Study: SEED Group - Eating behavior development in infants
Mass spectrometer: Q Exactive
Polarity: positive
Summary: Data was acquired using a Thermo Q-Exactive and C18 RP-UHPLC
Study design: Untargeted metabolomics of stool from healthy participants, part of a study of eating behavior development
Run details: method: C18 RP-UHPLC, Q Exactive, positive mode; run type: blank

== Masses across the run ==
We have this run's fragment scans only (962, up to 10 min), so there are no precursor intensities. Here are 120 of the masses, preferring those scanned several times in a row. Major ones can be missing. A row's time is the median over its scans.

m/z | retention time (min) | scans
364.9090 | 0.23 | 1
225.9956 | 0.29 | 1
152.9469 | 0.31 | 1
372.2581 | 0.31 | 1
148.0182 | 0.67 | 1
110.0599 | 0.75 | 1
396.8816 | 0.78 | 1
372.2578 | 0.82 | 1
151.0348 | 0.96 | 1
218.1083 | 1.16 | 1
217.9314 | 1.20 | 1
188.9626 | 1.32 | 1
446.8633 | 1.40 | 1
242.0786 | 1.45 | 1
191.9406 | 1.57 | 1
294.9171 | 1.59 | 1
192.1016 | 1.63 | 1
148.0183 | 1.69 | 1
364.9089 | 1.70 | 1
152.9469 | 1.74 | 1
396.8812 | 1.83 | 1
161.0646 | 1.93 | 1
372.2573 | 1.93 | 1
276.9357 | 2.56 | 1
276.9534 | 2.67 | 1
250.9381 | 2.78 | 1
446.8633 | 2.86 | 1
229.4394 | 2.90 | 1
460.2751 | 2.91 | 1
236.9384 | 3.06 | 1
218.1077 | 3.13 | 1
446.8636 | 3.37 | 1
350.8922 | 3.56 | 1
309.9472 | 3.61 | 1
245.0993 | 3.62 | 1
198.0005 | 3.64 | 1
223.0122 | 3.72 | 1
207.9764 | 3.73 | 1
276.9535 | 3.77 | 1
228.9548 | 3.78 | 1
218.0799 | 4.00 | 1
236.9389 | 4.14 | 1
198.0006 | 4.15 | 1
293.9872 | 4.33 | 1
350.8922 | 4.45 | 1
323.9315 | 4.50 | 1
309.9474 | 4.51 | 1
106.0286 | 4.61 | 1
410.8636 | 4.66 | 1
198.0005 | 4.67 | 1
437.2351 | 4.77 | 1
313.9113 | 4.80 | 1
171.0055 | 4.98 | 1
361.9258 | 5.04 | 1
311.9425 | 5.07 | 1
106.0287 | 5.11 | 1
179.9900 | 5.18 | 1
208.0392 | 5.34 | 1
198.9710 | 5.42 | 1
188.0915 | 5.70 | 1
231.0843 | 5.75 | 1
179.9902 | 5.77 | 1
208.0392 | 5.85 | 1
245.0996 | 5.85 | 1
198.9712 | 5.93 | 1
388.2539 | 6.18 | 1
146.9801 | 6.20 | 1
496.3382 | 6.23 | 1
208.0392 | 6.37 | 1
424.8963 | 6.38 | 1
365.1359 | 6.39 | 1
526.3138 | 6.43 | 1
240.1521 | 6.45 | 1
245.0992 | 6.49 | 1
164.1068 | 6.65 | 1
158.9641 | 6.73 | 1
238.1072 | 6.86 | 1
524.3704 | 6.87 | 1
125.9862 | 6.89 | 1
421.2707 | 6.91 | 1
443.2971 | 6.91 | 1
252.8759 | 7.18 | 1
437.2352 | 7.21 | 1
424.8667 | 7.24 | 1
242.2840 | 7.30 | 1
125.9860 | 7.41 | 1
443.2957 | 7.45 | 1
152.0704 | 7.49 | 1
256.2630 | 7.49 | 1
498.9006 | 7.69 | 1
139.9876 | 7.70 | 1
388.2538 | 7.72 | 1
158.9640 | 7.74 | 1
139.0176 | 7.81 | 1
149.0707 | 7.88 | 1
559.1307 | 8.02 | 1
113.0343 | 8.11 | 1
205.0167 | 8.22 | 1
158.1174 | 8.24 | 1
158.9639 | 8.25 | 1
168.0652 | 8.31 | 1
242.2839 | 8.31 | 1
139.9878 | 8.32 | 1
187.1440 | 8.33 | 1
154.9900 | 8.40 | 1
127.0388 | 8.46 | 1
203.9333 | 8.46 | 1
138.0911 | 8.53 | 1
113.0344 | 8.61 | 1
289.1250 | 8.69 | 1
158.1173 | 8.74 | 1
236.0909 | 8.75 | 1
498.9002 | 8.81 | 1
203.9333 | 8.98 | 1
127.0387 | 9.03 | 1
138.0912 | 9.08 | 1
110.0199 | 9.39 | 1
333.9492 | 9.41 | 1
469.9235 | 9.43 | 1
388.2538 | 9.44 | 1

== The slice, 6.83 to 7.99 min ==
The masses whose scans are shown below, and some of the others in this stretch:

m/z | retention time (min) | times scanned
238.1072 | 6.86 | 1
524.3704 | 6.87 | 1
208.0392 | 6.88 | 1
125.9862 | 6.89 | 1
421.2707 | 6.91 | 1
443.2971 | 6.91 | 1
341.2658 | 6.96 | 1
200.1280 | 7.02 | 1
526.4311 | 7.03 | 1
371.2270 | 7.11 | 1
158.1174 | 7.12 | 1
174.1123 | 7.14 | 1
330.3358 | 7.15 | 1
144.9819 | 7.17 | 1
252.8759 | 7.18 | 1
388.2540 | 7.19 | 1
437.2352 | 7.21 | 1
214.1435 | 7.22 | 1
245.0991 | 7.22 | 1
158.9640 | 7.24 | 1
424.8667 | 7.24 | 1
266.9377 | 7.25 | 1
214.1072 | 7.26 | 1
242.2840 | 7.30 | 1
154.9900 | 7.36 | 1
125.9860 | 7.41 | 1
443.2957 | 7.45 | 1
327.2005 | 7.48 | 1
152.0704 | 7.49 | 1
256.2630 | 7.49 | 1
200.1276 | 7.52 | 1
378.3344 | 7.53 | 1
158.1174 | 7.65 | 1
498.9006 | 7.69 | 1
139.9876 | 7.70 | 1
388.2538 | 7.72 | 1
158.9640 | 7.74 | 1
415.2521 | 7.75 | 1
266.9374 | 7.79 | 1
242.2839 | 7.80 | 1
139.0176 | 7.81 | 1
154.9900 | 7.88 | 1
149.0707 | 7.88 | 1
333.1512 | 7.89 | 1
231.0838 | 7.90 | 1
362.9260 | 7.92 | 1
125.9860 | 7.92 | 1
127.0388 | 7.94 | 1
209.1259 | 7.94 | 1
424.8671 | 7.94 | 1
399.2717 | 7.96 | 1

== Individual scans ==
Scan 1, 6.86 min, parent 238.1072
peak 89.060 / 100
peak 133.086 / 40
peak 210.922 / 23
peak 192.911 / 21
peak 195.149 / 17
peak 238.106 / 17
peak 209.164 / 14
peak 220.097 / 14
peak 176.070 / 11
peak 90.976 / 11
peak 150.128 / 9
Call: Composition C12H16NO4+; not identified further.
Assigned peaks:
  89.060 C4H9O2+
  133.086 C6H13O3+
  150.128 C10H16N+
  176.070 C10H10NO2+
  220.097 C12H14NO3+
  238.106 C12H16NO4+ (precursor)

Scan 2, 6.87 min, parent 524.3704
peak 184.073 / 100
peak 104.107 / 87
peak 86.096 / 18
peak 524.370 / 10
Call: [M+H]+ of LPC 18:0, C26H54NO7P (rule-based lipid annotation).
Assigned peaks:
  86.096 C5H12N+
  104.107 C5H14NO+
  184.073 C5H15NO4P+
  524.370 C26H55NO7P+ (precursor)

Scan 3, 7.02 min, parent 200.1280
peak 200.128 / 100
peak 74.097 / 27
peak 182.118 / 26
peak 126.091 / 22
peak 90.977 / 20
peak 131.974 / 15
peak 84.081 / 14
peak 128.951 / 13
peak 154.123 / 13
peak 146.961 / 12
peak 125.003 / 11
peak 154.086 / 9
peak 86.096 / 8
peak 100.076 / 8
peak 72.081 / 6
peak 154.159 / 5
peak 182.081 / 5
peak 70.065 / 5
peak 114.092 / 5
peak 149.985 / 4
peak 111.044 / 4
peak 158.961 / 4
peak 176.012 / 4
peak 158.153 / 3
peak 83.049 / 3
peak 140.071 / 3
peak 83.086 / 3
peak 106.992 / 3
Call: Composition C10H18NO3+; not identified further.
Assigned peaks:
  70.065 C4H8N+
  72.081 C4H10N+
  74.097 C4H12N+
  83.049 C5H7O+
  83.086 C6H11+
  84.081 C5H10N+
  86.096 C5H12N+
  100.076 C5H10NO+
  111.044 C6H7O2+
  114.092 C6H12NO+
  126.091 C7H12NO+
  140.071 C7H10NO2+
  154.086 C8H12NO2+
  154.123 C9H16NO+
  182.118 C10H16NO2+
  200.128 C10H18NO3+ (precursor)

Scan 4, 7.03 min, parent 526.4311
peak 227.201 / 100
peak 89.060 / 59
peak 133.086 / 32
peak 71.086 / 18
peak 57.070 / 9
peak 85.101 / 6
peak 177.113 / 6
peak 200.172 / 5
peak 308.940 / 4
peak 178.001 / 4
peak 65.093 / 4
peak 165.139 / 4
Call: Likely formula C27H56O8 ([M+NH4]+, ion C27H60NO8+). Class: Organooxygen compounds.
Assigned peaks:
  57.070 C4H9+
  71.086 C5H11+
  85.101 C6H13+
  227.201 C14H27O2+
Possible structures for C27H56O8 [M+NH4]+ (probability):
  CCCCCCCCCCCCCOCCOCCOCCOCCOCCOCCOCCO, p=0.45
  CC(C)CCCCCCCCCCOCCOCCOCCOCCOCCOCCOCCO, p=0.08
  CCCCCCCCCCCOCCOCCOCCOCCOCCOCCOCCOCC (in silico), p=0.04
  CCCCCCCCCCCCOCC(C)OCCOCCOCCOCCOCCOCCO, p=0.03
  something else, p=0.40

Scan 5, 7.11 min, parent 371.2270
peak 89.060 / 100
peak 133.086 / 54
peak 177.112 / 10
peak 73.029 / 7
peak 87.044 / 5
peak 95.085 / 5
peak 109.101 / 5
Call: C16H34O9, seen as [M+H]+; assigned to Octaethylene glycol, OCCOCCOCCOCCOCCOCCOCCOCCO.
Assigned peaks:
  73.029 C3H5O2+
  87.044 C4H7O2+
  89.060 C4H9O2+ from *CCOCCO
  95.085 C7H11+
  109.101 C8H13+
  133.086 C6H13O3+ from *CCOCCOCCO
  177.112 C8H17O4+ from *CCOCCOCCOCCO
Possible structures for C16H34O9 [M+H]+ (probability):
  Octaethylene glycol, OCCOCCOCCOCCOCCOCCOCCOCCO, p=0.90
  something else, p=0.10

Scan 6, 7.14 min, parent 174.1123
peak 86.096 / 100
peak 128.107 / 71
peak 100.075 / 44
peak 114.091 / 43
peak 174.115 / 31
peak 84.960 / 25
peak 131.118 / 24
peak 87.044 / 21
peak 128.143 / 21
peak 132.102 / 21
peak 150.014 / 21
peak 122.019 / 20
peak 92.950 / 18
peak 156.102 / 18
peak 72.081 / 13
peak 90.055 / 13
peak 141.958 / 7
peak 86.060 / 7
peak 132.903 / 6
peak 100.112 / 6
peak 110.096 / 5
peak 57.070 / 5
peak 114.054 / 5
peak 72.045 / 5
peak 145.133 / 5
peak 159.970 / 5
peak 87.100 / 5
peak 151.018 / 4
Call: Likely formula C8H15NO3 ([M+H]+, ion C8H16NO3+).
Assigned peaks:
  57.070 C4H9+
  72.045 C3H6NO+
  72.081 C4H10N+
  86.060 C4H8NO+
  86.096 C5H12N+
  87.044 C4H7O2+
  90.055 C3H8NO2+
  100.075 C5H10NO+
  100.112 C6H14N+
  110.096 C7H12N+
  114.054 C5H8NO2+
  114.091 C6H12NO+
  128.107 C7H14NO+
  132.102 C6H14NO2+
  156.102 C8H14NO2+
Possible structures for C8H15NO3 [M+H]+ (probability):
  N-acetyl-l-leucine, CC(=O)NC(CC(C)C)C(=O)O, p=0.21
  N-Acetyl-allo-isoleucine, CCC(C)C(NC(C)=O)C(=O)O, p=0.04
  something else, p=0.75

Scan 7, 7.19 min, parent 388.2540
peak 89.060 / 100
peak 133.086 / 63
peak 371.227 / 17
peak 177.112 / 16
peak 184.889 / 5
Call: C16H34O9, seen as [M+NH4]+; assigned to Octaethylene glycol, OCCOCCOCCOCCOCCOCCOCCOCCO.
Assigned peaks:
  89.060 C4H9O2+ from *CCOCCO
  133.086 C6H13O3+ from *CCOCCOCCO
  177.112 C8H17O4+ from *CCOCCOCCOCCO
  371.227 C16H35O9+
Possible structures for C16H34O9 [M+NH4]+ (probability):
  Octaethylene glycol, OCCOCCOCCOCCOCCOCCOCCOCCO, p=0.90
  something else, p=0.10

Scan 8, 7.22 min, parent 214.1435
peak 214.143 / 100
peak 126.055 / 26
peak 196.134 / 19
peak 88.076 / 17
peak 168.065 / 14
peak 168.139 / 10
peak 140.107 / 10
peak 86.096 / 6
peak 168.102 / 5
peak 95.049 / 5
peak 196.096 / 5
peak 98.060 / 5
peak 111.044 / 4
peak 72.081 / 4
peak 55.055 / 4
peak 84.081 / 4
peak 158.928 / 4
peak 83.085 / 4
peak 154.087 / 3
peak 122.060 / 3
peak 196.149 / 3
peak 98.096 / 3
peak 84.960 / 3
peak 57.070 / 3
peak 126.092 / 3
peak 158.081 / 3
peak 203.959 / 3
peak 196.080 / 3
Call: Composition C11H20NO3+; not identified further.
Assigned peaks:
  55.055 C4H7+
  57.070 C4H9+
  72.081 C4H10N+
  83.085 C6H11+
  84.081 C5H10N+
  86.096 C5H12N+
  88.076 C4H10NO+
  95.049 C6H7O+
  98.060 C5H8NO+
  98.096 C6H12N+
  111.044 C6H7O2+
  126.055 C6H8NO2+
  126.092 C7H12NO+
  140.107 C8H14NO+
  154.087 C8H12NO2+
  158.081 C7H12NO3+
  168.102 C9H14NO2+
  168.139 C10H18NO+
  196.134 C11H18NO2+
  214.143 C11H20NO3+ (precursor)

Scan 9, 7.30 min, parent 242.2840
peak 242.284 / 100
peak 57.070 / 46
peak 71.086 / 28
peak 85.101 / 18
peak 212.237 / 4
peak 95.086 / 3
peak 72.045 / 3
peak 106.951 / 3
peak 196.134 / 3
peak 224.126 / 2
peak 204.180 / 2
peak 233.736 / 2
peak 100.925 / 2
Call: Composition C16H36N+; not identified further. Class: Organonitrogen compounds.
Assigned peaks:
  57.070 C4H9+
  71.086 C5H11+
  85.101 C6H13+
  212.237 C14H30N+
  242.284 C16H36N+ (precursor)

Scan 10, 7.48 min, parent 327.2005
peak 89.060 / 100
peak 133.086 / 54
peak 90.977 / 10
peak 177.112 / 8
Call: C14H30O8, seen as [M+H]+; assigned to heptaethylene glycol, OCCOCCOCCOCCOCCOCCOCCO.
Assigned peaks:
  89.060 C4H9O2+ from *CCOCCO
  133.086 C6H13O3+ from *CCOCCOCCO
  177.112 C8H17O4+ from *CCOCCOCCOCCO
Possible structures for C14H30O8 [M+H]+ (probability):
  heptaethylene glycol, OCCOCCOCCOCCOCCOCCOCCO, p=0.98
  something else, p=0.02

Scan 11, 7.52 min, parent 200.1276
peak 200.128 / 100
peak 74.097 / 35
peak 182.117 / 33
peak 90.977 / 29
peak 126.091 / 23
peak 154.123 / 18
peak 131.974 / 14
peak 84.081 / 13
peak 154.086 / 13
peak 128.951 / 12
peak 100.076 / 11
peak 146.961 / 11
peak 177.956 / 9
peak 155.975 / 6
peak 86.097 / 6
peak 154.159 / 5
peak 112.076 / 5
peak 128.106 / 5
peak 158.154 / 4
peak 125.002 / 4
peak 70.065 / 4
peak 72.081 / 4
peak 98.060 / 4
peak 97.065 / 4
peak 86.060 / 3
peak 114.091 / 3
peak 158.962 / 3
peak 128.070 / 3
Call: Composition C10H18NO3+; not identified further.
Assigned peaks:
  70.065 C4H8N+
  72.081 C4H10N+
  74.097 C4H12N+
  84.081 C5H10N+
  86.060 C4H8NO+
  86.097 C5H12N+
  97.065 C6H9O+
  98.060 C5H8NO+
  100.076 C5H10NO+
  112.076 C6H10NO+
  114.091 C6H12NO+
  126.091 C7H12NO+
  128.070 C6H10NO2+
  128.106 C7H14NO+
  154.086 C8H12NO2+
  154.123 C9H16NO+
  182.117 C10H16NO2+
  200.128 C10H18NO3+ (precursor)

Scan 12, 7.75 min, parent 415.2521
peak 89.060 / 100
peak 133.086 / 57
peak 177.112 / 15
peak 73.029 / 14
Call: Formula C18H38O10, ion [M+H]+. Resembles Nonaethylene glycol (OCCOCCOCCOCCOCCOCCOCCOCCOCCO) but not peak for peak; possibly an isomer.
Assigned peaks:
  89.060 C4H9O2+
  133.086 C6H13O3+
  177.112 C8H17O4+

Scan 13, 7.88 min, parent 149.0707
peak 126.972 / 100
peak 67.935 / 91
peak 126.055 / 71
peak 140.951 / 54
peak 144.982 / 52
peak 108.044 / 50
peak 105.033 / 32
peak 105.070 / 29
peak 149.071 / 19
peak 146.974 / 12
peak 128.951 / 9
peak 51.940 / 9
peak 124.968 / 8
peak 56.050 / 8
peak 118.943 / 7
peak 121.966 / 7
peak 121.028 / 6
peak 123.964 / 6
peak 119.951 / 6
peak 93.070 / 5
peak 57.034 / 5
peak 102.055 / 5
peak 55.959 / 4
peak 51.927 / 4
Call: Ion formula probably C8H9N2O+. This spectrum alone may not be enough to confirm it. Much of the strong signal is not assigned to this ion.

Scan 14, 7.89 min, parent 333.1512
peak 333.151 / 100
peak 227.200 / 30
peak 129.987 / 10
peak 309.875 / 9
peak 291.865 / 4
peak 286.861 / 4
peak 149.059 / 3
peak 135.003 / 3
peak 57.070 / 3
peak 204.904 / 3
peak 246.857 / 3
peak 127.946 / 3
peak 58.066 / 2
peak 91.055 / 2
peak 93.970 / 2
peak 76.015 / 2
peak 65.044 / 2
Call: Low-mass fragments fit 91.055 C7H7+, 58.066 C3H8N+, 57.070 C4H9+.

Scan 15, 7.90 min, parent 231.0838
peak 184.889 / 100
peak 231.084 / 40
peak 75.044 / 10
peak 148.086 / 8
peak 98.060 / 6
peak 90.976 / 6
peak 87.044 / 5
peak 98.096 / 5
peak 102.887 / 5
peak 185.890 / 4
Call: Low-mass fragments fit 148.086 C8H10N3+, 98.060 C5H8NO+, 87.044 C4H7O2+, 75.044 C3H7O2+.

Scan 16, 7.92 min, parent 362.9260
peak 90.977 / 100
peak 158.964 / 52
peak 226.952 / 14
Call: Reads as salt cluster ion.

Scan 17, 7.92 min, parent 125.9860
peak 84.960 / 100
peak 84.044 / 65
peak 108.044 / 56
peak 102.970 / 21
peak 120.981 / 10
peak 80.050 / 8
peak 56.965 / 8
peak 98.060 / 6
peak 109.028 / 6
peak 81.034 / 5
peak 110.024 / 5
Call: Likely calcium adduct ion: CaC3H4NO2+.

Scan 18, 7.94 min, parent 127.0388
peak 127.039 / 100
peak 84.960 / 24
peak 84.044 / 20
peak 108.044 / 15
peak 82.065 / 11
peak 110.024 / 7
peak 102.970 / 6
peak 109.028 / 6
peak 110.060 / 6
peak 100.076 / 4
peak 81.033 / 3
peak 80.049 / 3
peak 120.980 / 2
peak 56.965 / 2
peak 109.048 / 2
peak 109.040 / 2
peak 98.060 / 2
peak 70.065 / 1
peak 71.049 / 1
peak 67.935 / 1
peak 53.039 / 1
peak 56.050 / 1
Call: Composition C6H7O3+; not identified further.

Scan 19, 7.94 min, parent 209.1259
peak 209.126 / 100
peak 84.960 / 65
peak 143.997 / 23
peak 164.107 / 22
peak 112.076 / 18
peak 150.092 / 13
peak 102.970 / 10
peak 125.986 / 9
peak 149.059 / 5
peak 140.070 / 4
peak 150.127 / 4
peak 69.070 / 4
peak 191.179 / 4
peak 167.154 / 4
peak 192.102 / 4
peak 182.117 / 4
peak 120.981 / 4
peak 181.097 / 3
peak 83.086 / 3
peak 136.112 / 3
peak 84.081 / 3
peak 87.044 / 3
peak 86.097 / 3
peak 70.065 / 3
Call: Composition C9H18N2NaO2+; not identified further. Another ion of the same compound would help confirm this.

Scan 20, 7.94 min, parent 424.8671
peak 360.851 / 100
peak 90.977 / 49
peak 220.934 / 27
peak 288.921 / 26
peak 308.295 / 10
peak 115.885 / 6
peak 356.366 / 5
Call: Reads as inorganic or metal-containing ion.

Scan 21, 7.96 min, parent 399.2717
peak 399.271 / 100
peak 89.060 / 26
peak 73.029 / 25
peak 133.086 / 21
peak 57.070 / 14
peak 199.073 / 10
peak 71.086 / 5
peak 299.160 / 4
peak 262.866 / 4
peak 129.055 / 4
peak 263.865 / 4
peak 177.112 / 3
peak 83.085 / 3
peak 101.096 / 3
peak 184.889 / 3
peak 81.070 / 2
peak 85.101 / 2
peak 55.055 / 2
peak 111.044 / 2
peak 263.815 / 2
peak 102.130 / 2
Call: Low-mass fragments fit 133.086 C6H13O3+, 129.055 C6H9O3+, 111.044 C6H7O2+, 101.096 C6H13O+, 89.060 C4H9O2+, 85.101 C6H13+, 83.085 C6H11+, 81.070 C6H9+, 73.029 C3H5O2+, 71.086 C5H11+, 57.070 C4H9+, 55.055 C4H7+.

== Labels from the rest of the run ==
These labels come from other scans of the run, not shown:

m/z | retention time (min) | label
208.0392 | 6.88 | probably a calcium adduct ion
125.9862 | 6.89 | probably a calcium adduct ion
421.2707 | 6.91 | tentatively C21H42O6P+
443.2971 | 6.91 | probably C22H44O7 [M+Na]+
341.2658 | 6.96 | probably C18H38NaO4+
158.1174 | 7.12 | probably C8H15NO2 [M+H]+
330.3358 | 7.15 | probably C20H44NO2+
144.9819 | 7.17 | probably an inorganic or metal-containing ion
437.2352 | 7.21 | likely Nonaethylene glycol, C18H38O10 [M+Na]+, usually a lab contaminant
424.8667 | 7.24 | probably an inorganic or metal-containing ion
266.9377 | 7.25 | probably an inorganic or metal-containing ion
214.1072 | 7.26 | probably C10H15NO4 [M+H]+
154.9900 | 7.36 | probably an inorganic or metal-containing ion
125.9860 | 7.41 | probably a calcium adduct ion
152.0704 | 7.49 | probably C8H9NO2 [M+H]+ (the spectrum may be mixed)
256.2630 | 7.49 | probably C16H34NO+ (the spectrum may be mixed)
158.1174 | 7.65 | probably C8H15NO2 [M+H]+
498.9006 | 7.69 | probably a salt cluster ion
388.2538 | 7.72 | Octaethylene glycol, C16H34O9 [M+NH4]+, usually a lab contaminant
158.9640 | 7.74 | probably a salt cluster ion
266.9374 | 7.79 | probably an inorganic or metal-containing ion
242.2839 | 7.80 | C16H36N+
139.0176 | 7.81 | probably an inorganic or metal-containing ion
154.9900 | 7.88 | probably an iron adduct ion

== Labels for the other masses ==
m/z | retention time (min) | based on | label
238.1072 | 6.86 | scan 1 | C12H16NO4+
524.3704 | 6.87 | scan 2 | LPC 18:0, C26H54NO7P [M+H]+
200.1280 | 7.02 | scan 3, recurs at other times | C10H18NO3+ (perhaps background, or a peak's tail)
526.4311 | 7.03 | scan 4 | probably C27H56O8 [M+NH4]+
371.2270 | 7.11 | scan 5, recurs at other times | Octaethylene glycol, C16H34O9 [M+H]+, usually a lab contaminant (perhaps background, or a peak's tail)
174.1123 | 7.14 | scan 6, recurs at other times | probably C8H15NO3 [M+H]+ (perhaps background, or a peak's tail)
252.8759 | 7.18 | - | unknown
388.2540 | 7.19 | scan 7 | Octaethylene glycol, C16H34O9 [M+NH4]+, usually a lab contaminant
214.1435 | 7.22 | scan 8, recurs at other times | C11H20NO3+ (perhaps background, or a peak's tail)
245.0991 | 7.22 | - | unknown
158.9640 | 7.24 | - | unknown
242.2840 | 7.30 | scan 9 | C16H36N+
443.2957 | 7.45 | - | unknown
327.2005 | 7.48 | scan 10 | heptaethylene glycol, C14H30O8 [M+H]+, usually a lab contaminant
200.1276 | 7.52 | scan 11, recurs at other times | C10H18NO3+ (perhaps background, or a peak's tail)
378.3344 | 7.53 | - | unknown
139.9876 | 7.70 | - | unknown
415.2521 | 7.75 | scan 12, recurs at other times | tentatively Nonaethylene glycol or an isomer, C18H38O10 [M+H]+, usually a lab contaminant (perhaps background, or a peak's tail)
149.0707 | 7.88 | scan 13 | tentatively C8H9N2O+ (the spectrum may be mixed)
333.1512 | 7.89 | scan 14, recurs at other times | unknown (perhaps background, or a peak's tail)
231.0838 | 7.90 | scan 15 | unknown
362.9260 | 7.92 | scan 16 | probably a salt cluster ion
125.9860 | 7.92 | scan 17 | probably a calcium adduct ion
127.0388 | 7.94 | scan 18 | probably C6H7O3+
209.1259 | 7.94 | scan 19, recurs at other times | probably C9H18N2NaO2+ (perhaps background, or a peak's tail)
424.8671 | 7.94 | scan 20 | probably an inorganic or metal-containing ion
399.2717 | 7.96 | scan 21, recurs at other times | unknown (perhaps background, or a peak's tail)